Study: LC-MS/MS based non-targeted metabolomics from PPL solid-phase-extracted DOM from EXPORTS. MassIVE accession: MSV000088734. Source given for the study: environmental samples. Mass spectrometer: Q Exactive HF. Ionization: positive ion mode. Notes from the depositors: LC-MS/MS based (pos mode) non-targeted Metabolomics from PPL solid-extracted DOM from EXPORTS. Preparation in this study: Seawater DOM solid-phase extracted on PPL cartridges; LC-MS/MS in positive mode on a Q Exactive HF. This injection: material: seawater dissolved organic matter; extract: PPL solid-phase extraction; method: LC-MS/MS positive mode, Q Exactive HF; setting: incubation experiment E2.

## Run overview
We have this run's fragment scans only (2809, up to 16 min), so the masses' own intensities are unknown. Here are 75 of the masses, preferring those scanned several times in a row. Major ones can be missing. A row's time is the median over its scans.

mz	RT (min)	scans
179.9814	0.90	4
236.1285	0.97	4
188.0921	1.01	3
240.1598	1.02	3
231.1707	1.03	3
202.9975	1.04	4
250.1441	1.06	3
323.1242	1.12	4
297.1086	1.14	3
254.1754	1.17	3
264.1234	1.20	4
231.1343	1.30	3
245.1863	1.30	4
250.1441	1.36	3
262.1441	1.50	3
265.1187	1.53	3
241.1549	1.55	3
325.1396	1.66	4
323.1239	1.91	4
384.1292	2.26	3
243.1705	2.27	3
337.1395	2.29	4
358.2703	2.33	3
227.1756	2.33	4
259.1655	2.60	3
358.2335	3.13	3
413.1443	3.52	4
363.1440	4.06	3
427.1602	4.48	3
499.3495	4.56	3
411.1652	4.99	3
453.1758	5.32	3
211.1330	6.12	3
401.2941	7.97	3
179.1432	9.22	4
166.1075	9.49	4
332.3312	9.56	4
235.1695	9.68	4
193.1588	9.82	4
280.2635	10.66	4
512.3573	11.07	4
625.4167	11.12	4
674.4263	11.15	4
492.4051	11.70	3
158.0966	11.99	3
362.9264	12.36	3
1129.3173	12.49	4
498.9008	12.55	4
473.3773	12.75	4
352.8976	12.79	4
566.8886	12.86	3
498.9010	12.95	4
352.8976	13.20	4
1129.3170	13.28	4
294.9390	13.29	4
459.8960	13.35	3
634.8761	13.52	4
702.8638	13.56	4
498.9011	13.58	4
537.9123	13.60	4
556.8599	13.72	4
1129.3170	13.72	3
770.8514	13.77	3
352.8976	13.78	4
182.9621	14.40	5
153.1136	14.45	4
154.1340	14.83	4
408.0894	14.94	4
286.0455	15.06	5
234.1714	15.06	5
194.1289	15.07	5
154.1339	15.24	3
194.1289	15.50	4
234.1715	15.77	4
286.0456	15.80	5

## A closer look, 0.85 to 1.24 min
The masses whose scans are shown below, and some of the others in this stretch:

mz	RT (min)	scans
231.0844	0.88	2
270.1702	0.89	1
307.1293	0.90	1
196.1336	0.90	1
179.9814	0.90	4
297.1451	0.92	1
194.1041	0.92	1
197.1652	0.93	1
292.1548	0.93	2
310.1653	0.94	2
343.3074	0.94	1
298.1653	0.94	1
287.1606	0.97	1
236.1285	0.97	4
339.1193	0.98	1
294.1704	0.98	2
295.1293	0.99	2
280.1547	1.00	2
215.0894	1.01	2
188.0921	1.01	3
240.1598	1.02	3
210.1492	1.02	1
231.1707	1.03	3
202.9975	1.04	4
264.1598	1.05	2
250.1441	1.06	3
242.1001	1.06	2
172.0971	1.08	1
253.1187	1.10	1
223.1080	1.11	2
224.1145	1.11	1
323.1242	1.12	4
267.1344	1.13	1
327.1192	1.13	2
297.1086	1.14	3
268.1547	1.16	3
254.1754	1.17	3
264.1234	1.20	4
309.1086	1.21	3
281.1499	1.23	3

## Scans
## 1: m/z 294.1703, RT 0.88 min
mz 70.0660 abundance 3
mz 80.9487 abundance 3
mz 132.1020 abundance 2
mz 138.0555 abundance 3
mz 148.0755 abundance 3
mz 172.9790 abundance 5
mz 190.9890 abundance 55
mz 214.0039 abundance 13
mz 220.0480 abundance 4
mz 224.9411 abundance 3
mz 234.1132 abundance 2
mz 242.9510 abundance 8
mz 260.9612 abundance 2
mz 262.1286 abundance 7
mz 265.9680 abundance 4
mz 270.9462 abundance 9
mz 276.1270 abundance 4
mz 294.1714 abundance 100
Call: Best ion formula, uncertain: C16H24NO4+. A better scan would help confirm this.

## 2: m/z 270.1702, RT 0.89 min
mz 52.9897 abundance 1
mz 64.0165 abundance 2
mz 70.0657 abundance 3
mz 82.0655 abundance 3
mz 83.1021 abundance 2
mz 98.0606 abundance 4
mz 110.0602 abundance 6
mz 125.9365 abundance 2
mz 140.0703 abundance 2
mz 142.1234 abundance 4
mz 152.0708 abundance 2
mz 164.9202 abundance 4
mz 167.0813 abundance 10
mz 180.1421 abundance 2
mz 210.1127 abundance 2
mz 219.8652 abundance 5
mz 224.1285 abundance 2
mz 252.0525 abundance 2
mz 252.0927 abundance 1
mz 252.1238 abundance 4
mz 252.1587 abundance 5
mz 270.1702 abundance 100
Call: Best ion formula, uncertain: C14H24NO4+. A better scan would help confirm this.

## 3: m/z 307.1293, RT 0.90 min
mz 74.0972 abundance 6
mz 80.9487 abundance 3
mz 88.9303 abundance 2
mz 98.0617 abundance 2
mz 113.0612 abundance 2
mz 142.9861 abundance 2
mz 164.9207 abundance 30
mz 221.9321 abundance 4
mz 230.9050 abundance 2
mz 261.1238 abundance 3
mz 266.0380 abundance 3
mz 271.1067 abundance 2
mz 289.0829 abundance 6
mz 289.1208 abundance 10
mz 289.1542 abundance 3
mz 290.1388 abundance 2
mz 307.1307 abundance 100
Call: Best ion formula, uncertain: C15H19N2O5+. A better scan would help confirm this.

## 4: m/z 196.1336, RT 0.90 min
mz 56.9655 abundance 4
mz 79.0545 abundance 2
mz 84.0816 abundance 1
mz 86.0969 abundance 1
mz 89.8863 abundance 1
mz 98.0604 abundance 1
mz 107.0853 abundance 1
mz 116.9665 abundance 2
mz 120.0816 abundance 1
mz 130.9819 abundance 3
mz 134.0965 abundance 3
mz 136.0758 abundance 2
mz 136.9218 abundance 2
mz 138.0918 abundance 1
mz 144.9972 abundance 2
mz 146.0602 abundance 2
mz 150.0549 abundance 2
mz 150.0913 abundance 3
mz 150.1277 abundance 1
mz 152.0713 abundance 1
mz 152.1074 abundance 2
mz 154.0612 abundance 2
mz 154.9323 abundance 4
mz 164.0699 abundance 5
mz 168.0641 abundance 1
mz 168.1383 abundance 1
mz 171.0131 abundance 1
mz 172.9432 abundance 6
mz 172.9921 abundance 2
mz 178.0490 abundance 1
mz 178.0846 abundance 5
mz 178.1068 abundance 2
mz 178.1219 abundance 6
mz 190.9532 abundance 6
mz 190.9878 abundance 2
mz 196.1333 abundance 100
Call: Ion formula C11H18NO2+; adduct and structure open. A better scan would help confirm this.

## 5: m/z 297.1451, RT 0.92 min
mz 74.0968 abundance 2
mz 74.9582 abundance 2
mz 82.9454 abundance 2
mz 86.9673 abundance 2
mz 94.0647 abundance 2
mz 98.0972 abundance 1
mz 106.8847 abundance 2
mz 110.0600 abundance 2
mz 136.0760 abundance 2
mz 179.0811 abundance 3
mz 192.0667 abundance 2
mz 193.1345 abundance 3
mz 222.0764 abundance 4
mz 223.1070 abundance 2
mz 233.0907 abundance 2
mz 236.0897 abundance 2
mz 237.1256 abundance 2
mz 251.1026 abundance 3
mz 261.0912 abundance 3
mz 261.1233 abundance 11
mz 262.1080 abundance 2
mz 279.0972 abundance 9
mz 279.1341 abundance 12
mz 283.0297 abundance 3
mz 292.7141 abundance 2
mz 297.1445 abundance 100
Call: Ion C14H21N2O5+, likely [M+H]+ of C14H20N2O5; structure open. A better scan would help confirm this.
Peak assignments: 74.0968: C4H12N+; 94.0647: C6H8N+; 98.0972: C6H12N+; 110.0600: C6H8NO+; 136.0760: C8H10NO+; 179.0811: C9H11N2O2+; 192.0667: C10H10NO3+; 193.1345: C11H17N2O+; 222.0764: C11H12NO4+ loss of C3H9NO; 251.1026: C12H15N2O4+ loss of C2H6O; 261.1233: C14H17N2O3+ loss of 2 H2O; 262.1080: C14H16NO4+ loss of H2O + NH3; 279.1341: C14H19N2O4+ loss of H2O; 297.1445: precursor

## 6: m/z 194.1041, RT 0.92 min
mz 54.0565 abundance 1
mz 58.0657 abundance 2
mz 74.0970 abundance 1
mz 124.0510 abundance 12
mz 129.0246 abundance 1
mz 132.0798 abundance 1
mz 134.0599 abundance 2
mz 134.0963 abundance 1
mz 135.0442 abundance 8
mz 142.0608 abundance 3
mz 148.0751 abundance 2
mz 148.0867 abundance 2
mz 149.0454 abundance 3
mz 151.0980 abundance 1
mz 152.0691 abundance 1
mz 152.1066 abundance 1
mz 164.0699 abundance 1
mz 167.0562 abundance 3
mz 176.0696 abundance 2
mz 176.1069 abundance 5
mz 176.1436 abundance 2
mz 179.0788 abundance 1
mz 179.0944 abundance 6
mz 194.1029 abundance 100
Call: Ion C8H12N5O+, likely [M+H]+ of C8H11N5O; structure open.

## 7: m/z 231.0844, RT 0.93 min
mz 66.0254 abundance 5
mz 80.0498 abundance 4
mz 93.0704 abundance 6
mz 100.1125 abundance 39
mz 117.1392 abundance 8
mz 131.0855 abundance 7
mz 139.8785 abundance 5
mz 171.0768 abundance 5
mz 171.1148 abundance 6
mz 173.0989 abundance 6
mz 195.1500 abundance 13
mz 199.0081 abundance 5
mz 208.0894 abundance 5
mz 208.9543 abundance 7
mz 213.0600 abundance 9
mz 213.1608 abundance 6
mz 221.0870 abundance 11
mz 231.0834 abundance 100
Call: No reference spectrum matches. No formula scored well. Low-mass fragments fit 171.0768 C7H11N2O3+, 131.0855 C10H11+, 93.0704 C7H9+, 80.0498 C5H6N+.

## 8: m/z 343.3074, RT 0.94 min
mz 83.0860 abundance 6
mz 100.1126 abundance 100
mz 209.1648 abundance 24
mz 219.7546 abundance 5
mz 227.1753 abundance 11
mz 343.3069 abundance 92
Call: Tentatively N,N'-bis(6-aminohexyl)hexanediamide, NCCCCCCNC(=O)CCCCC(=O)NCCCCCCN or a related isomer (C18H38N4O2, [M+H]+).
Candidates for C18H38N4O2 [M+H]+, with the chance of each: N,N'-bis(6-aminohexyl)hexanediamide, NCCCCCCNC(=O)CCCCC(=O)NCCCCCCN: 0.49; none of these: 0.51
Peak assignments: 83.0860: C6H11+; 100.1126: C6H14N+; 227.1753: C12H23N2O2+; 343.3069: precursor

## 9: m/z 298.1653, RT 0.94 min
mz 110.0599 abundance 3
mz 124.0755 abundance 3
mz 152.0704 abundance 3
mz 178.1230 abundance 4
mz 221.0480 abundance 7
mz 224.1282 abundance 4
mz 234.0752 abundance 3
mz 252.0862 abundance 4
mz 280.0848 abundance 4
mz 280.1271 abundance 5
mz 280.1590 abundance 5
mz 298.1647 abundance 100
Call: Ion formula C15H24NO5+; adduct and structure open. A better scan would help confirm this.

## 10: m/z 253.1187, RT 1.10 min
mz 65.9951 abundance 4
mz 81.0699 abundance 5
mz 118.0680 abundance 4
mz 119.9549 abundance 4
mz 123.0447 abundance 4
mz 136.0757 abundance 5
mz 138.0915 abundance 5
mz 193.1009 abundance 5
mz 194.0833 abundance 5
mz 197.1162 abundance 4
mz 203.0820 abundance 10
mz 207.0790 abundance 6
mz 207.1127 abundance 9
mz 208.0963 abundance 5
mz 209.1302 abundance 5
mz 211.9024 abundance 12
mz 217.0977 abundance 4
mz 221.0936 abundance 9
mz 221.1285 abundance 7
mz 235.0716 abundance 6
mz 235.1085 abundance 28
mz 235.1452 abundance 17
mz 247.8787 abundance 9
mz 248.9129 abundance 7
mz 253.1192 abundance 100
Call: Best ion formula, uncertain: C12H17N2O4+.

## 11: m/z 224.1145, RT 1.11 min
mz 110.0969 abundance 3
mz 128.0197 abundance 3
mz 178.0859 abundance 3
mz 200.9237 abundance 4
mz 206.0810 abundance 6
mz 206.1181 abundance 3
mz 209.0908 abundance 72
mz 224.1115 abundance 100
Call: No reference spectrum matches. No formula scored well.

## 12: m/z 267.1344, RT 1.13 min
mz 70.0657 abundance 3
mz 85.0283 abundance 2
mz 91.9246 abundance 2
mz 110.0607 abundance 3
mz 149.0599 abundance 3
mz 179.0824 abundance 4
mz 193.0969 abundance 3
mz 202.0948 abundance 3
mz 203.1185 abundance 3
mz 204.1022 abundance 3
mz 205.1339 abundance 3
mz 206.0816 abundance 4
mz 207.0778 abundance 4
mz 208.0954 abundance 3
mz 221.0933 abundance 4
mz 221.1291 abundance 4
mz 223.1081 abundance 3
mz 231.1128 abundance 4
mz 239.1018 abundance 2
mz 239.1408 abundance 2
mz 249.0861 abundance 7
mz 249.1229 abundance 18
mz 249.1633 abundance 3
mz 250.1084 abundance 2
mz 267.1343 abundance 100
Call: Ion C13H19N2O4+, likely [M+H]+ of C13H18N2O4; structure open. A better scan would help confirm this.
Candidates for C13H18N2O4 [M+H]+, with the chance of each: COc1cc(OC)nc(C2CCCCC2C(=O)O)n1: 0.31; none of these: 0.69
Peak assignments: 70.0657: C4H8N+; 85.0283: C4H5O2+; 110.0607: C6H8NO+; 149.0599: C9H9O2+; 179.0824: C9H11N2O2+ loss of C4H8O2; 193.0969: C10H13N2O2+ loss of C3H6O2; 203.1185: C12H15N2O+ loss of CH2O2 + H2O; 204.1022: C12H14NO2+ loss of CH5NO2; 205.1339: C12H17N2O+ loss of CH2O3; 206.0816: C11H12NO3+ loss of C2H7NO; 207.0778: C10H11N2O3+ loss of C3H8O; 221.0933: C11H13N2O3+ loss of C2H6O; 221.1291: C12H17N2O2+ loss of CH2O2; 223.1081: C11H15N2O3+ loss of C2H4O; 231.1128: C13H15N2O2+ loss of 2 H2O; 250.1084: C13H16NO4+ loss of NH3; 267.1343: precursor

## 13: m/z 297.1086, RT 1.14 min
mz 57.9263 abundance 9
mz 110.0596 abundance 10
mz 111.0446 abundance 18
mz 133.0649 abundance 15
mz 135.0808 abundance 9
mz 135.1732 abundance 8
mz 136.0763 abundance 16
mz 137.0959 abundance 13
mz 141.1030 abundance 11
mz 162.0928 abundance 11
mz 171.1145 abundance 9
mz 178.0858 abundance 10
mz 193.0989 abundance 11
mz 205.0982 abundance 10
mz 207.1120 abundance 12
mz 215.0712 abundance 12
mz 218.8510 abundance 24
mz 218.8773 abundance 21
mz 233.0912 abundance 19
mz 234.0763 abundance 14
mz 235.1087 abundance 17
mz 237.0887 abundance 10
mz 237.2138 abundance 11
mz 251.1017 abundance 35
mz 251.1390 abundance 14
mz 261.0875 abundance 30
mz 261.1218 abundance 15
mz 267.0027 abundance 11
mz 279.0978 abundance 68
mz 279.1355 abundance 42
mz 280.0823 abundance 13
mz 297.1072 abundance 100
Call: Ion C13H17N2O6+, likely [M+H]+ of C13H16N2O6; structure open.

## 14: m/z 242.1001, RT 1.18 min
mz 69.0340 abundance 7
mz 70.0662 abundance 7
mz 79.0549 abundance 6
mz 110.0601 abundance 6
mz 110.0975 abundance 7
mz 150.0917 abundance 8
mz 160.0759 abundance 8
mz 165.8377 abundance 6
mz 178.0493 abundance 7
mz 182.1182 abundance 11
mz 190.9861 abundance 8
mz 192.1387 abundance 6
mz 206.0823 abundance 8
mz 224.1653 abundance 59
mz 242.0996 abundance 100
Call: Ion formula C9H17NNaO5+; adduct and structure open. This ion alone may not settle the call.

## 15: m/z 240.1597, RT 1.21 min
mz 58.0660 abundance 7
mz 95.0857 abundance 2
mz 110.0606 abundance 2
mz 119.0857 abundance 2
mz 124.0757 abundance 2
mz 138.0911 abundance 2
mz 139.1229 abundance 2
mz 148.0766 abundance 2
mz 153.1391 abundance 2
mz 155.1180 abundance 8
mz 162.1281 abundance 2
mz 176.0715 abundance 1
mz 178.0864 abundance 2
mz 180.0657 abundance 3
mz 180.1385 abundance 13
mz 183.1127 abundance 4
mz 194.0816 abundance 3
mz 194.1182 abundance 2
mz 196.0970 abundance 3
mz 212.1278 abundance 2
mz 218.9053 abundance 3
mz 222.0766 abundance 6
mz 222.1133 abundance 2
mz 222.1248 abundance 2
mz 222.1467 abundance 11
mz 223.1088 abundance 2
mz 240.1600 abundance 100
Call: Ion formula C13H22NO3+; adduct and structure open.

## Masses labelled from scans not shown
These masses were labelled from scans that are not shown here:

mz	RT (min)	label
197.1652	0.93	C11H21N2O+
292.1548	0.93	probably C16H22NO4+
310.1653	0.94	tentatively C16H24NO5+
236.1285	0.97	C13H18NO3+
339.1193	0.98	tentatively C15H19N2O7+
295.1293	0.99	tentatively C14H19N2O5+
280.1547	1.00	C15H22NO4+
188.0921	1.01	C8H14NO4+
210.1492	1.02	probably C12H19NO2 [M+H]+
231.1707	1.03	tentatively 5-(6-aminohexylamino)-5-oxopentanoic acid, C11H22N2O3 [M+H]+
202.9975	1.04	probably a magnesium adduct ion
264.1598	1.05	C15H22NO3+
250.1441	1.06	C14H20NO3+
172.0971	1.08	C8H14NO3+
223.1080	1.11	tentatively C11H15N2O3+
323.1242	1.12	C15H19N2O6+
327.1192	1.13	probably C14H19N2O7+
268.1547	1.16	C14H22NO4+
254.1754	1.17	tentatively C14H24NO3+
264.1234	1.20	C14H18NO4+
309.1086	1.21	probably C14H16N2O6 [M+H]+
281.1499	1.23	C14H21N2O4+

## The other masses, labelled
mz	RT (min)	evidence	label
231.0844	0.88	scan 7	unassigned
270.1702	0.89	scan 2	tentatively C14H24NO4+
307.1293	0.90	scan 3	tentatively C15H19N2O5+
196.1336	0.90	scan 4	probably C11H18NO2+
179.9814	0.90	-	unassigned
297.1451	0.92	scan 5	probably C14H20N2O5 [M+H]+
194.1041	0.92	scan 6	probably C8H11N5O [M+H]+
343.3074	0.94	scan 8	tentatively N,N'-bis(6-aminohexyl)hexanediamide or an isomer, C18H38N4O2 [M+H]+, usually a lab contaminant
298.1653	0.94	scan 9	probably C15H24NO5+
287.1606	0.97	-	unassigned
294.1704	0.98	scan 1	tentatively C16H24NO4+
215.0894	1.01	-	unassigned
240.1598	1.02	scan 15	probably C13H22NO3+
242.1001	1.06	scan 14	probably C9H17NNaO5+
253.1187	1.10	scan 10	tentatively C12H17N2O4+
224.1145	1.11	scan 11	unassigned
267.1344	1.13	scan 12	probably C13H18N2O4 [M+H]+
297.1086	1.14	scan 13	probably C13H16N2O6 [M+H]+